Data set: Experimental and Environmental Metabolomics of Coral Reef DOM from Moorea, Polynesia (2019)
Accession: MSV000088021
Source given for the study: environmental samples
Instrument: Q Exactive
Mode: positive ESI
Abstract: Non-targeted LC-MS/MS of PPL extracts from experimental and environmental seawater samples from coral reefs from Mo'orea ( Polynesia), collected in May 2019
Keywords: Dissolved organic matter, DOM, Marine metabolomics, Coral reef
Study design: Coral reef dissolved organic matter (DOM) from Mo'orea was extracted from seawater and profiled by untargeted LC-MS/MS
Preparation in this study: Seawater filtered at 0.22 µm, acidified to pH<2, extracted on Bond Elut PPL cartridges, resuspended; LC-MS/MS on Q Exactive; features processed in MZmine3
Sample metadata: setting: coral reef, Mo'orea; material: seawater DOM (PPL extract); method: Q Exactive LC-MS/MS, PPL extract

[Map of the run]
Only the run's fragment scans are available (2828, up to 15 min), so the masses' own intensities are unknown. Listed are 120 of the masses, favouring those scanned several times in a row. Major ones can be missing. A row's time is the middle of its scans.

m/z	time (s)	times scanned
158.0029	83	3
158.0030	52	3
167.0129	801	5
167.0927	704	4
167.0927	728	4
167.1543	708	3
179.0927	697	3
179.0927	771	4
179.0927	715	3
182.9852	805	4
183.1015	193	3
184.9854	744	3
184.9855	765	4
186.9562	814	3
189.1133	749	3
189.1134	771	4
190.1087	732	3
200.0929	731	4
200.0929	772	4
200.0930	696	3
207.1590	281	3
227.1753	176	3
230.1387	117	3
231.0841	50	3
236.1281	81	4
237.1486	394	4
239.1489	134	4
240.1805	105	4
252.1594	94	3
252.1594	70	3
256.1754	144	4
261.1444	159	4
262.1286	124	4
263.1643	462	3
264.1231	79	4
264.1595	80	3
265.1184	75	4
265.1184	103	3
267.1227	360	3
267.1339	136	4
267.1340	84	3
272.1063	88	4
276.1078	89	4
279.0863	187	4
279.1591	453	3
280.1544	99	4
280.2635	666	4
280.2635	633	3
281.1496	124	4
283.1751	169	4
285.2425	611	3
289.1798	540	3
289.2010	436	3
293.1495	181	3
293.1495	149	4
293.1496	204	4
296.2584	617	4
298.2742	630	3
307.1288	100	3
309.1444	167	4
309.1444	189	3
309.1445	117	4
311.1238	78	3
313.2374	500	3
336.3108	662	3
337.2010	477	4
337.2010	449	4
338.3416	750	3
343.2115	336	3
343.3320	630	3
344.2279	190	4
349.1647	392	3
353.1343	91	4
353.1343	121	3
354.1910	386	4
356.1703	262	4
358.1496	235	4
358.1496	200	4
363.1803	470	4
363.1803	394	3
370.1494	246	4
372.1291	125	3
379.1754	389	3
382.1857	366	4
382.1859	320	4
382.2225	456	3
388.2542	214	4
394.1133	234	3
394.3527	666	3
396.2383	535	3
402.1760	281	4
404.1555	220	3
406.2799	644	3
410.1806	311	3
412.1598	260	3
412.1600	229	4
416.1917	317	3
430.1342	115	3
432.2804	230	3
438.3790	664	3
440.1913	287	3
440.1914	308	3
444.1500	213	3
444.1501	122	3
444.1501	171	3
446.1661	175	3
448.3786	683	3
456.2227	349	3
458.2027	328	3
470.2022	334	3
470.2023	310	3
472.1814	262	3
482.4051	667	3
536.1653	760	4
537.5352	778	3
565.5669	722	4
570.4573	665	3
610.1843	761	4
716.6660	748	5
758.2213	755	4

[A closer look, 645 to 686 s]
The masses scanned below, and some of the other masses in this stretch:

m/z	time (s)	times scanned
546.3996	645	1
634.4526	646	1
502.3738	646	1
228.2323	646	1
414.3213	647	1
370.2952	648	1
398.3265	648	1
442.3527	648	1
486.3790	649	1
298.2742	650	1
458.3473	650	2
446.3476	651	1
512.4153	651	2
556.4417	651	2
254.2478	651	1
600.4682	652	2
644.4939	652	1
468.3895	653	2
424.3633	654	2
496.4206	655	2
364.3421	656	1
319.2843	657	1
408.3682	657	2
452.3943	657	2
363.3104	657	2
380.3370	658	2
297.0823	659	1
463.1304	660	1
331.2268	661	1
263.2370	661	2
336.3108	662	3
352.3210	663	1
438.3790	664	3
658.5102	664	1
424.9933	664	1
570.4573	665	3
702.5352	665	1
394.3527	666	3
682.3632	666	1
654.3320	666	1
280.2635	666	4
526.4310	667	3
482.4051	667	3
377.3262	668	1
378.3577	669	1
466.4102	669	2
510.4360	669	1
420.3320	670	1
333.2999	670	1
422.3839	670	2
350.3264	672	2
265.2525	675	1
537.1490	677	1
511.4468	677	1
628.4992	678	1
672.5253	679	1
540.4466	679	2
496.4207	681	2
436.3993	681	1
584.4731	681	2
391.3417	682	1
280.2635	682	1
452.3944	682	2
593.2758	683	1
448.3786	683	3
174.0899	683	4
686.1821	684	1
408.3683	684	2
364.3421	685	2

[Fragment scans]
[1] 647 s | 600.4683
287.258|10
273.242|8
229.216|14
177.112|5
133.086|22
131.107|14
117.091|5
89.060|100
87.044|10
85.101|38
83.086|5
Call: [M+NH4]+ of C30H62O10; probably Polidocanol, CCCCCCCCCCCCOCCOCCOCCOCCOCCOCCOCCOCCOCCO or a near isomer. (p = 0.85). Likely class: Organooxygen compounds.
Peak formulas, by exact mass:
- 83.086 C6H11+
- 85.101 C6H13+
- 87.044 C4H7O2+
- 89.060 C4H9O2+
- 117.091 C6H13O2+
- 131.107 C7H15O2+
- 133.086 C6H13O3+
- 177.112 C8H17O4+
- 229.216 C14H29O2+
- 273.242 C16H33O3+
- 287.258 C17H35O3+

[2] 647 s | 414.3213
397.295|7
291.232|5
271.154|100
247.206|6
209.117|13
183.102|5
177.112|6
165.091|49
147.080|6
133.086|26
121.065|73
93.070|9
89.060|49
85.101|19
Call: C23H44NO5+; most likely C23H40O5 as [M+NH4]+. No structure assigned. (p = 1.00).
Peak formulas, by exact mass:
- 85.101 C6H13+
- 93.070 C7H9+
- 121.065 C8H9O+
- 147.080 C10H11O+
- 165.091 C10H13O2+
- 183.102 C10H15O3+
- 209.117 C12H17O3+
- 271.154 C14H23O5+
- 397.295 C23H41O5+ (NH3 lost)

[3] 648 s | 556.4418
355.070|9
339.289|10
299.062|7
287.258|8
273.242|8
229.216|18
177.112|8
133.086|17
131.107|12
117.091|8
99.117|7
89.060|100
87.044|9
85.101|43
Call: [M+NH4]+ of C28H58O9; a weak lead is Octaethylene glycol monododecyl ether, CCCCCCCCCCCCOCCOCCOCCOCCOCCOCCOCCOCCO or something close to it. (p = 0.51). Likely class: Organooxygen compounds.
Peak formulas, by exact mass:
- 85.101 C6H13+
- 87.044 C4H7O2+
- 89.060 C4H9O2+
- 99.117 C7H15+
- 117.091 C6H13O2+
- 131.107 C7H15O2+
- 133.086 C6H13O3+
- 177.112 C8H17O4+
- 229.216 C14H29O2+
- 273.242 C16H33O3+
- 287.258 C17H35O3+

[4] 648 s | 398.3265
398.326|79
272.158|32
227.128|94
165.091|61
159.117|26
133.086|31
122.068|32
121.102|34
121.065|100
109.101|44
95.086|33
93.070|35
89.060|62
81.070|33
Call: C23H44NO4+; most likely C23H40O4 as [M+NH4]+. No structure assigned. (p = 0.85).
Peak formulas, by exact mass:
- 81.070 C6H9+
- 93.070 C7H9+
- 95.086 C7H11+
- 109.101 C8H13+
- 121.065 C8H9O+
- 121.102 C9H13+
- 159.117 C12H15+
- 165.091 C10H13O2+
- 227.128 C12H19O4+
- 398.326 C23H44NO4+ (precursor)

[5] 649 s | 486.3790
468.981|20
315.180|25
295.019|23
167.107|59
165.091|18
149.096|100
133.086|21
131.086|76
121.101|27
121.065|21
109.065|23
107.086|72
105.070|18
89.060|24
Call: Tentative composition C27H52NO6+. (p = 0.72).
Peak formulas, by exact mass:
- 105.070 C8H9+
- 107.086 C8H11+
- 109.065 C7H9O+
- 121.065 C8H9O+
- 121.101 C9H13+
- 131.086 C10H11+
- 149.096 C10H13O+
- 165.091 C10H13O2+
- 167.107 C10H15O2+
- 315.180 C16H27O6+

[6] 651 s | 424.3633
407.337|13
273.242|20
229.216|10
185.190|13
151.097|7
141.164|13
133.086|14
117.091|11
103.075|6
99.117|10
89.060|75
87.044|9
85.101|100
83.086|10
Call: [M+NH4]+ of C22H46O6; probably Laureth-5, CCCCCCCCCCCCOCCOCCOCCOCCOCCO or a near isomer. (p = 0.71). Likely class: Organooxygen compounds.
Peak formulas, by exact mass:
- 83.086 C6H11+
- 85.101 C6H13+
- 87.044 C4H7O2+
- 99.117 C7H15+
- 103.075 C5H11O2+
- 117.091 C6H13O2+
- 141.164 C10H21+
- 151.097 C6H15O4+
- 185.190 C12H25O+
- 229.216 C14H29O2+
- 407.337 C22H47O6+ (NH3 lost)

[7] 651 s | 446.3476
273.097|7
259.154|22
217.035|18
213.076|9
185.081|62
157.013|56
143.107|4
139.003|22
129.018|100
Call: C24H48NO6+; most likely C24H44O6 as [M+NH4]+. No structure assigned. (p = 0.81).
Peak formulas, by exact mass:
- 129.018 C5H5O4+
- 143.107 C8H15O2+
- 157.013 C6H5O5+
- 185.081 C9H13O4+
- 213.076 C10H13O5+
- 259.154 C13H23O5+

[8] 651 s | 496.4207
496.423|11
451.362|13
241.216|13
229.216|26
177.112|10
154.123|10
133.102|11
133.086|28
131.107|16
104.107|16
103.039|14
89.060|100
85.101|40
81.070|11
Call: [M+NH4]+ of C26H54O7; a weak lead is CCCCCCCCCCOCCOCCOCCOCCOCCOCCOCCCC or something close to it. (p = 0.51). Likely class: Organooxygen compounds.
Peak formulas, by exact mass:
- 81.070 C6H9+
- 85.101 C6H13+
- 103.039 C4H7O3+
- 131.107 C7H15O2+
- 133.102 C10H13+
- 154.123 C9H16NO+
- 229.216 C14H29O2+
- 241.216 C15H29O2+
- 451.362 C24H51O7+ (C2H7N lost)
- 496.423 C26H58NO7+ (precursor)
Ranked candidates for C26H54O7 [M+NH4]+:
- CCCCCCCCCCOCCOCCOCCOCCOCCOCCOCCCC, p=0.27
- other, p=0.73

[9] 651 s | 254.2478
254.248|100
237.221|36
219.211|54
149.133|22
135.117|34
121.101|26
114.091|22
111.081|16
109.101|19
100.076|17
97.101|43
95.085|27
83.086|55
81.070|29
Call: C16H32NO+; most likely C16H31NO as [M+H]+. No structure assigned. (p = 0.74). Likely class: Fatty Acyls.
Peak formulas, by exact mass:
- 81.070 C6H9+
- 83.086 C6H11+
- 95.085 C7H11+
- 97.101 C7H13+
- 100.076 C5H10NO+
- 109.101 C8H13+
- 111.081 C7H11O+
- 114.091 C6H12NO+
- 121.101 C9H13+
- 135.117 C10H15+
- 219.211 C16H27+ (H2O + NH3 lost)
- 237.221 C16H29O+ (NH3 lost)
- 254.248 C16H32NO+ (precursor)

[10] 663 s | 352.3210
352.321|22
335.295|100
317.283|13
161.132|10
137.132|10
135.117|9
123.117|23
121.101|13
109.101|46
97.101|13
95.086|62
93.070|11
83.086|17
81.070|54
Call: A weak lead: FA 22:3, C22H38O2, [M+NH4]+. (p = 0.55).
Peak formulas, by exact mass:
- 81.070 C6H9+
- 83.086 C6H11+
- 93.070 C7H9+
- 95.086 C7H11+
- 97.101 C7H13+
- 109.101 C8H13+
- 121.101 C9H13+
- 123.117 C9H15+
- 135.117 C10H15+
- 137.132 C10H17+
- 161.132 C12H17+
- 317.283 C22H37O+ (H2O + NH3 lost)
- 335.295 C22H39O2+ (NH3 lost)
- 352.321 C22H42NO2+ (precursor)

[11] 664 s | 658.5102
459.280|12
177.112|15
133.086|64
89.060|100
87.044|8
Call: C33H72NO11+; most likely C33H68O11 as [M+NH4]+. No structure assigned. (p = 0.78). Likely class: Organooxygen compounds.
Peak formulas, by exact mass:
- 87.044 C4H7O2+
- 89.060 C4H9O2+
- 133.086 C6H13O3+
- 177.112 C8H17O4+
- 459.280 C20H43O11+
Ranked candidates for C33H68O11 [M+NH4]+:
- C13-Alcohol-10-ethoxylate, CCCCCCCCCCCCCOCCOCCOCCOCCOCCOCCOCCOCCOCCOCCO, p=0.23
- CCCCCCCCCCCC(C)OCCOCCOCCOCCOCCOCCOCCOCCOCCOCCO, p=0.20
- CC(C)CCCCCCCCCCOCCOCCOCCOCCOCCOCCOCCOCCOCCOCCO, p=0.05
- other, p=0.52

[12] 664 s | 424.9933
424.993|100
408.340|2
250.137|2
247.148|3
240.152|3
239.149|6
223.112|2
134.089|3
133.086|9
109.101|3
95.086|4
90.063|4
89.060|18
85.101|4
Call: Small ions: 133.086 C6H13O3+, 109.101 C8H13+, 95.086 C7H11+, 89.060 C4H9O2+, 85.101 C6H13+. Possible markers: 133.086 (polyethylene glycol unit), 89.060 (polyethylene glycol unit).

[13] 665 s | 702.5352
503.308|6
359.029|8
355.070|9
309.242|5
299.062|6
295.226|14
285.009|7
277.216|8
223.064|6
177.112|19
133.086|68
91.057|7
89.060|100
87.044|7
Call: Tentative composition C35H76NO12+. (p = 0.58).
Peak formulas, by exact mass:
- 87.044 C4H7O2+
- 89.060 C4H9O2+
- 133.086 C6H13O3+
- 177.112 C8H17O4+
- 277.216 C18H29O2+
- 295.226 C18H31O3+
- 309.242 C19H33O3+
- 503.308 C22H47O12+
Ranked candidates for C35H72O12 [M+NH4]+:
- CCCCCCCCCCCCCOCCOCCOCCOCCOCCOCCOCCOCCOCCOCCOCCO, p=0.41
- other, p=0.59

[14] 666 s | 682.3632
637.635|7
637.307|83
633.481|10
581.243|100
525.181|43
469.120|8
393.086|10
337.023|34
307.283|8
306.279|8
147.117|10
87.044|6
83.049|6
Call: Small ions: 147.117 C11H15+, 87.044 C4H7O2+, 83.049 C5H7O+.

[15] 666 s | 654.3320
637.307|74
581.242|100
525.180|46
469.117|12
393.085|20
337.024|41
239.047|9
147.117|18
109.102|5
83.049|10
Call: Tentatively CC(C)(C)c1ccc(OP2(=O)OCC3(CO2)COP(=O)(Oc2ccc(C(C)(C)C)cc2C(C)(C)C)OC3)c(C(C)(C)C)c1 (C33H50O8P2, [M+NH4]+). (p = 0.66). Likely class: Organic phosphoric acids and derivatives.
Peak formulas, by exact mass:
- 83.049 C5H7O+
- 109.102 C8H13+
- 147.117 C11H15+
- 239.047 C11H12O4P+
- 337.024 C11H15O8P2+
- 469.117 C21H27O8P2+
- 525.180 C25H35O8P2+
- 581.242 C29H43O8P2+ (C4H11N lost)
- 637.307 C33H51O8P2+ (NH3 lost)
Ranked candidates for C33H50O8P2 [M+NH4]+:
- CC(C)(C)c1ccc(OP2(=O)OCC3(CO2)COP(=O)(Oc2ccc(C(C)(C)C)cc2C(C)(C)C)OC3)c(C(C)(C)C)c1, p=0.66
- other, p=0.34

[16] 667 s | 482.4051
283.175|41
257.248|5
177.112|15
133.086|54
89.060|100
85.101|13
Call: C25H56NO7+; most likely C25H52O7 as [M+NH4]+. No structure assigned. (p = 0.87). Likely class: Organooxygen compounds.
Peak formulas, by exact mass:
- 85.101 C6H13+
- 257.248 C16H33O2+
- 283.175 C12H27O7+
Ranked candidates for C25H52O7 [M+NH4]+:
- CCCCCCCCCCCCCOCCOCCOCCOCCOCCOCCO, p=0.27
- CCCCCCCCCCCC(C)OCCOCCOCCOCCOCCOCCO (in silico), p=0.08
- other, p=0.65

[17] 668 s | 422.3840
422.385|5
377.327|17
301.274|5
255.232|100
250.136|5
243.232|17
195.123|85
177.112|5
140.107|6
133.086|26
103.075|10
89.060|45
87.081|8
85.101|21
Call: C23H52NO5+; most likely C23H48O5 as [M+NH4]+. No structure assigned. (p = 0.76).
Peak formulas, by exact mass:
- 85.101 C6H13+
- 87.081 C5H11O+
- 103.075 C5H11O2+
- 195.123 C8H19O5+
- 377.327 C21H45O5+ (C2H7N lost)
- 422.385 C23H52NO5+ (precursor)
Ranked candidates for C23H48O5 [M+NH4]+:
- 2-[2-[2-(2-pentadecoxyethoxy)ethoxy]ethoxy]ethanol, CCCCCCCCCCCCCCCOCCOCCOCCOCCO, p=0.18
- other, p=0.82

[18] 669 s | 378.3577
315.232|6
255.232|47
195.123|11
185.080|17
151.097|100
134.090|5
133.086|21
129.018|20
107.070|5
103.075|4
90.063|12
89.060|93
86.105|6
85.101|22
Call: [M+NH4]+ of C21H44O4; a weak lead is 2-[2-(2-pentadecoxyethoxy)ethoxy]ethanol, CCCCCCCCCCCCCCCOCCOCCOCCO or something close to it. (p = 0.52).
Peak formulas, by exact mass:
- 85.101 C6H13+
- 103.075 C5H11O2+
- 107.070 C4H11O3+
- 151.097 C6H15O4+

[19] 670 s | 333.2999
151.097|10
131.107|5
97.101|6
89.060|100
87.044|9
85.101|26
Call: [M+H]+ of C19H40O4; a weak lead is 2-[2-(2-tridecoxyethoxy)ethoxy]ethanol, CCCCCCCCCCCCCOCCOCCOCCO or something close to it. (p = 0.51). Likely class: Organooxygen compounds.
Peak formulas, by exact mass:
- 85.101 C6H13+
- 87.044 C4H7O2+
- 97.101 C7H13+
- 131.107 C7H15O2+
- 151.097 C6H15O4+
Ranked candidates for C19H40O4 [M+H]+:
- 2-[2-(2-tridecoxyethoxy)ethoxy]ethanol, CCCCCCCCCCCCCOCCOCCOCCO, p=0.17
- other, p=0.83

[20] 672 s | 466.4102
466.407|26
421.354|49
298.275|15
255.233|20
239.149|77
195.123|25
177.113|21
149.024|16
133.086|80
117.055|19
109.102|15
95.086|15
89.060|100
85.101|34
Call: [M+NH4]+ of C25H52O6; a weak lead is CCCCCCCCCCCCCCCOCCOCCOCCOCCOCCO or something close to it. (p = 0.52).
Peak formulas, by exact mass:
- 85.101 C6H13+
- 95.086 C7H11+
- 109.102 C8H13+
- 117.055 C5H9O3+
- 195.123 C8H19O5+
- 239.149 C10H23O6+
- 466.407 C25H56NO6+ (precursor)
Ranked candidates for C25H52O6 [M+NH4]+:
- CCCCCCCCCCCCCCCOCCOCCOCCOCCOCCO, p=0.44
- other, p=0.56

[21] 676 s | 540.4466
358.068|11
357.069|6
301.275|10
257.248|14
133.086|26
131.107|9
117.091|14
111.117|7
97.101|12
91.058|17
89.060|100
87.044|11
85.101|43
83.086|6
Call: [M+NH4]+ of C28H58O8; a weak lead is CCCCCCCCCCCCCCOCCOCCOCCOCCOCCOCCOCCO or something close to it. (p = 0.52). Likely class: Organooxygen compounds.
Peak formulas, by exact mass:
- 83.086 C6H11+
- 85.101 C6H13+
- 87.044 C4H7O2+
- 97.101 C7H13+
- 111.117 C8H15+
- 117.091 C6H13O2+
- 131.107 C7H15O2+
- 257.248 C16H33O2+
Ranked candidates for C28H58O8 [M+NH4]+:
- CCCCCCCCCCCCCCOCCOCCOCCOCCOCCOCCOCCO, p=0.16
- CCCCCCCCCCCCOCC(C)OCC(C)OCCOCCOCCOCCOCCO, p=0.06
- other, p=0.78

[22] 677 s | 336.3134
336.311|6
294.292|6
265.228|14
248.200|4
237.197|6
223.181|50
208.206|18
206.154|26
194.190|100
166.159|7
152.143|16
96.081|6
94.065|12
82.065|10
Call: Small ions: 96.081 C6H10N+, 94.065 C6H8N+, 82.065 C5H8N+.

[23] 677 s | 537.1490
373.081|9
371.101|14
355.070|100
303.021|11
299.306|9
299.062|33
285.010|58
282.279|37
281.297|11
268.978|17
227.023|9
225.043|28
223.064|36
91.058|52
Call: Reads as siloxane background ion. (p = 0.95)

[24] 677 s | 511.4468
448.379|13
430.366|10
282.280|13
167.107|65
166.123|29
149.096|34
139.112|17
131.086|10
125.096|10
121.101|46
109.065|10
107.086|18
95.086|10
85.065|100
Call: Tentative composition C30H59N2O4+. (p = 0.65).
Peak formulas, by exact mass:
- 85.065 C5H9O+
- 95.086 C7H11+
- 107.086 C8H11+
- 109.065 C7H9O+
- 121.101 C9H13+
- 125.096 C8H13O+
- 131.086 C10H11+
- 139.112 C9H15O+
- 149.096 C10H13O+
- 166.123 C10H16NO+
- 167.107 C10H15O2+
- 282.280 C18H36NO+
- 448.379 C28H50NO3+

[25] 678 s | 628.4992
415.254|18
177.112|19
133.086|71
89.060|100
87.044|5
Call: [M+NH4]+ of C32H66O10; a weak lead is CCCCCCCCCCCCCCOCCOCCOCCOCCOCCOCCOCCOCCOCCO or something close to it. (p = 0.66). Likely class: Organooxygen compounds.
Peak formulas, by exact mass:
- 87.044 C4H7O2+
- 89.060 C4H9O2+
- 133.086 C6H13O3+
- 177.112 C8H17O4+
- 415.254 C18H39O10+

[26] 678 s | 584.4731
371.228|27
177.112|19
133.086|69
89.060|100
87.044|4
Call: [M+NH4]+ of C30H62O9; a weak lead is CCCCCCCCCCCCCCOCCOCCOCCOCCOCCOCCOCCOCCO or something close to it. (p = 0.60).
Peak formulas, by exact mass:
- 87.044 C4H7O2+
- 89.060 C4H9O2+
- 133.086 C6H13O3+
- 177.112 C8H17O4+
- 371.228 C16H35O9+

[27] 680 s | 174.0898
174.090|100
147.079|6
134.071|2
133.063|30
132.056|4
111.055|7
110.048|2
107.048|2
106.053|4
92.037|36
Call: Mass differences fit HCN to 147.079. Small ions: 134.071 C7H8N3+, 132.056 C7H6N3+.

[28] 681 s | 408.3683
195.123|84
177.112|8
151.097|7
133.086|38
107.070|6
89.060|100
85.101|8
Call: [M+NH4]+ of C22H46O5; a weak lead is 2-[2-[2-(2-tetradecoxyethoxy)ethoxy]ethoxy]ethanol, CCCCCCCCCCCCCCOCCOCCOCCOCCO or something close to it. (p = 0.64). Likely class: Organooxygen compounds.
Peak formulas, by exact mass:
- 85.101 C6H13+
- 107.070 C4H11O3+
- 151.097 C6H15O4+
- 195.123 C8H19O5+

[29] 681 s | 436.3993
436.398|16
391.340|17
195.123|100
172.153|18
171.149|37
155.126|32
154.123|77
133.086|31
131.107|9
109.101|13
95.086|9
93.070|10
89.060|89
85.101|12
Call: Tentative composition C24H54NO5+. (p = 0.79).
Peak formulas, by exact mass:
- 85.101 C6H13+
- 93.070 C7H9+
- 95.086 C7H11+
- 109.101 C8H13+
- 131.107 C7H15O2+
- 154.123 C9H16NO+
- 195.123 C8H19O5+
- 436.398 C24H54NO5+ (precursor)

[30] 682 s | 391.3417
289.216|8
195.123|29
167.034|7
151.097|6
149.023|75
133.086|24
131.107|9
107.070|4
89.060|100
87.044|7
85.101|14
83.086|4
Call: Comes out with scan 28, and the two masses fit one molecule, C22H46O5, as [M+NH4]+ there and [M+H]+ here. [M+H]+ of C22H46O5; a weak lead is 2-[2-[2-(2-tetradecoxyethoxy)ethoxy]ethoxy]ethanol, CCCCCCCCCCCCCCOCCOCCOCCOCCO or something close to it. (p = 0.70).
Peak formulas, by exact mass:
- 83.086 C6H11+
- 85.101 C6H13+
- 87.044 C4H7O2+
- 107.070 C4H11O3+
- 131.107 C7H15O2+
- 151.097 C6H15O4+
- 195.123 C8H19O5+

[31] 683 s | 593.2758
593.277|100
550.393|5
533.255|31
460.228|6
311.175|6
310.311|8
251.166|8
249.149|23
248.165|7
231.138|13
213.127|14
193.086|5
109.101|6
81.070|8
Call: Tentative composition C35H37N4O5+. (p = 0.64).
Peak formulas, by exact mass:
- 81.070 C6H9+
- 109.101 C8H13+
- 193.086 C11H13O3+
- 213.127 C15H17O+
- 231.138 C15H19O2+
- 248.165 C15H22NO2+
- 249.149 C15H21O3+
- 251.166 C18H21N+•
- 311.175 C19H23N2O2+
- 460.228 C32H30NO2+
- 533.255 C33H33N4O3+ (C2H4O2 lost)
- 593.277 C35H37N4O5+ (precursor)

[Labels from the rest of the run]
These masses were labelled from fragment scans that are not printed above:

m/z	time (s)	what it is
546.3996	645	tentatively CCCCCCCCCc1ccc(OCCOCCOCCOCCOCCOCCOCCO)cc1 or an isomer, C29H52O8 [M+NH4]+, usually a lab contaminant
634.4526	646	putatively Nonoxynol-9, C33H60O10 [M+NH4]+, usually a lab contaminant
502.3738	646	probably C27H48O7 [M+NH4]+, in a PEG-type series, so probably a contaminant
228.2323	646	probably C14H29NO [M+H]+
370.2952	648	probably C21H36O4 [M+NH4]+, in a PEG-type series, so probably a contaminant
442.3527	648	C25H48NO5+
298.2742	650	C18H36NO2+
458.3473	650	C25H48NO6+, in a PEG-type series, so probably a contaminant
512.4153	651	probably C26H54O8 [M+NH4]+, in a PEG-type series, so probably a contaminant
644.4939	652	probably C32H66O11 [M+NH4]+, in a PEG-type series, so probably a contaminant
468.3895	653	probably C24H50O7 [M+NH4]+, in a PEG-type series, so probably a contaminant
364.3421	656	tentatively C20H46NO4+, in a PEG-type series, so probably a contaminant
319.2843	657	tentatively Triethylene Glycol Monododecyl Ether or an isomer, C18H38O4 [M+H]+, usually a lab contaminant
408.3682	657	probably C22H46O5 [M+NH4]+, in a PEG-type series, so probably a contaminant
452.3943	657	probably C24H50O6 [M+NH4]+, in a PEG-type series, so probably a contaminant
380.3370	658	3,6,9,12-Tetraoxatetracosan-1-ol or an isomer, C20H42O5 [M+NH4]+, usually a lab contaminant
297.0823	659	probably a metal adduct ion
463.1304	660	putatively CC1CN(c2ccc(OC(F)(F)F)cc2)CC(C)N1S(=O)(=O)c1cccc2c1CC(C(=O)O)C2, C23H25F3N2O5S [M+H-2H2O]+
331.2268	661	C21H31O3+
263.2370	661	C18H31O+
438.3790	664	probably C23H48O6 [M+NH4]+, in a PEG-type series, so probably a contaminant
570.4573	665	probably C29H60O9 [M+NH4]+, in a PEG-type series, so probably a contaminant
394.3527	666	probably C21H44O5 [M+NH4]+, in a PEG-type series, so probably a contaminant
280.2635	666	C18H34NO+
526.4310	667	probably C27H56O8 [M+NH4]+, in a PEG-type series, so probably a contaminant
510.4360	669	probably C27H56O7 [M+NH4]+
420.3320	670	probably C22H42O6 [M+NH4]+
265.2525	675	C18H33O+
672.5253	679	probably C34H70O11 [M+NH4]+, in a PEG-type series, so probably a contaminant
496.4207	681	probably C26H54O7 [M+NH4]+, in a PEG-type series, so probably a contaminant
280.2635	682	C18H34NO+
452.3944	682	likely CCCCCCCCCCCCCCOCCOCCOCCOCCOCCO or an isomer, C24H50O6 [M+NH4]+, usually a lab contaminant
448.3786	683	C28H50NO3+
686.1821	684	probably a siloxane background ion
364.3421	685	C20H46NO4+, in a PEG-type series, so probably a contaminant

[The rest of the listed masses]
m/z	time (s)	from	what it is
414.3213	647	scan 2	probably C23H40O5 [M+NH4]+, in a PEG-type series, so probably a contaminant
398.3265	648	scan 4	probably C23H40O4 [M+NH4]+
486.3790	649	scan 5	tentatively C27H52NO6+
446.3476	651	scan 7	probably C24H44O6 [M+NH4]+
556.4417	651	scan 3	tentatively Octaethylene glycol monododecyl ether or an isomer, C28H58O9 [M+NH4]+, usually a lab contaminant
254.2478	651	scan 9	probably C16H31NO [M+H]+
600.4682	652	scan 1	likely Polidocanol or an isomer, C30H62O10 [M+NH4]+, usually a lab contaminant
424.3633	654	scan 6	likely Laureth-5 or an isomer, C22H46O6 [M+NH4]+, usually a lab contaminant
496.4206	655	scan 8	tentatively CCCCCCCCCCOCCOCCOCCOCCOCCOCCOCCCC or an isomer, C26H54O7 [M+NH4]+, usually a lab contaminant
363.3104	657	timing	probably [M+H]+ of the molecule that gives 380.3370 (3,6,9,12-Tetraoxatetracosan-1-ol or an isomer), usually a lab contaminant
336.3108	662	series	probably a PEG-type polymer or detergent, in a series 44.026 Da apart in neutral mass
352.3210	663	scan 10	tentatively FA 22:3, C22H38O2 [M+NH4]+
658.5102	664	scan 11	probably C33H68O11 [M+NH4]+
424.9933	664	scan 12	unknown
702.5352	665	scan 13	tentatively C35H76NO12+
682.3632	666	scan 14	unknown
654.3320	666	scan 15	tentatively CC(C)(C)c1ccc(OP2(=O)OCC3(CO2)COP(=O)(Oc2ccc(C(C)(C)C)cc2C(C)(C)C)OC3)c(C(C)(C)C)c1, C33H50O8P2 [M+NH4]+, usually a lab contaminant
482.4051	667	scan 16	probably C25H52O7 [M+NH4]+, in a PEG-type series, so probably a contaminant
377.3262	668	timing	probably [M+H]+ of the molecule that gives 394.3527 (C21H44O5), in a PEG-type series, so probably a contaminant
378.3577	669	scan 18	tentatively 2-[2-(2-pentadecoxyethoxy)ethoxy]ethanol or an isomer, C21H44O4 [M+NH4]+, usually a lab contaminant
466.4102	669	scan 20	tentatively CCCCCCCCCCCCCCCOCCOCCOCCOCCOCCO or an isomer, C25H52O6 [M+NH4]+, usually a lab contaminant
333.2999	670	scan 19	tentatively 2-[2-(2-tridecoxyethoxy)ethoxy]ethanol or an isomer, C19H40O4 [M+H]+, usually a lab contaminant
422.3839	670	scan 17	probably C23H48O5 [M+NH4]+
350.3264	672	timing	probably [M+NH4]+ of the molecule that gives 333.2999 (tentatively 2-[2-(2-tridecoxyethoxy)ethoxy]ethanol or an isomer), usually a lab contaminant
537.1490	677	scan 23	probably a siloxane background ion
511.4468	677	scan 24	tentatively C30H59N2O4+
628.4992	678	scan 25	tentatively CCCCCCCCCCCCCCOCCOCCOCCOCCOCCOCCOCCOCCOCCO or an isomer, C32H66O10 [M+NH4]+, usually a lab contaminant
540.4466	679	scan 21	tentatively CCCCCCCCCCCCCCOCCOCCOCCOCCOCCOCCOCCO or an isomer, C28H58O8 [M+NH4]+, usually a lab contaminant
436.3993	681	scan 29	tentatively C24H54NO5+
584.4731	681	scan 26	tentatively CCCCCCCCCCCCCCOCCOCCOCCOCCOCCOCCOCCOCCO or an isomer, C30H62O9 [M+NH4]+, usually a lab contaminant
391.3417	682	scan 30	tentatively 2-[2-[2-(2-tetradecoxyethoxy)ethoxy]ethoxy]ethanol or an isomer, C22H46O5 [M+H]+, usually a lab contaminant
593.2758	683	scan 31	tentatively C35H37N4O5+
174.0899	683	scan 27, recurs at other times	unknown (perhaps background, or a peak's tail)
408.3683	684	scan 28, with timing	probably [M+NH4]+ of the molecule that gives 391.3417 (C22H46O5), usually a lab contaminant

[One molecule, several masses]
- At 658 s, 2 masses probably come from one molecule, 3,6,9,12-Tetraoxatetracosan-1-ol or an isomer (C20H42O5), usually a lab contaminant: 380.3370 [M+NH4]+ and 363.3104 [M+H]+.
- At 666 s, 2 masses probably come from one molecule, C21H44O5, in a PEG-type series, so probably a contaminant: 394.3527 [M+NH4]+ and 377.3262 [M+H]+.
- At 670 s, 2 masses probably come from one molecule, tentatively 2-[2-(2-tridecoxyethoxy)ethoxy]ethanol or an isomer (C19H40O4), usually a lab contaminant: 333.2999 [M+H]+ and 350.3264 [M+NH4]+.
- At 682 s, 2 masses probably come from one molecule, tentatively 2-[2-[2-(2-tetradecoxyethoxy)ethoxy]ethoxy]ethanol or an isomer (C22H46O5), usually a lab contaminant: 391.3417 [M+H]+ and 408.3683 [M+NH4]+.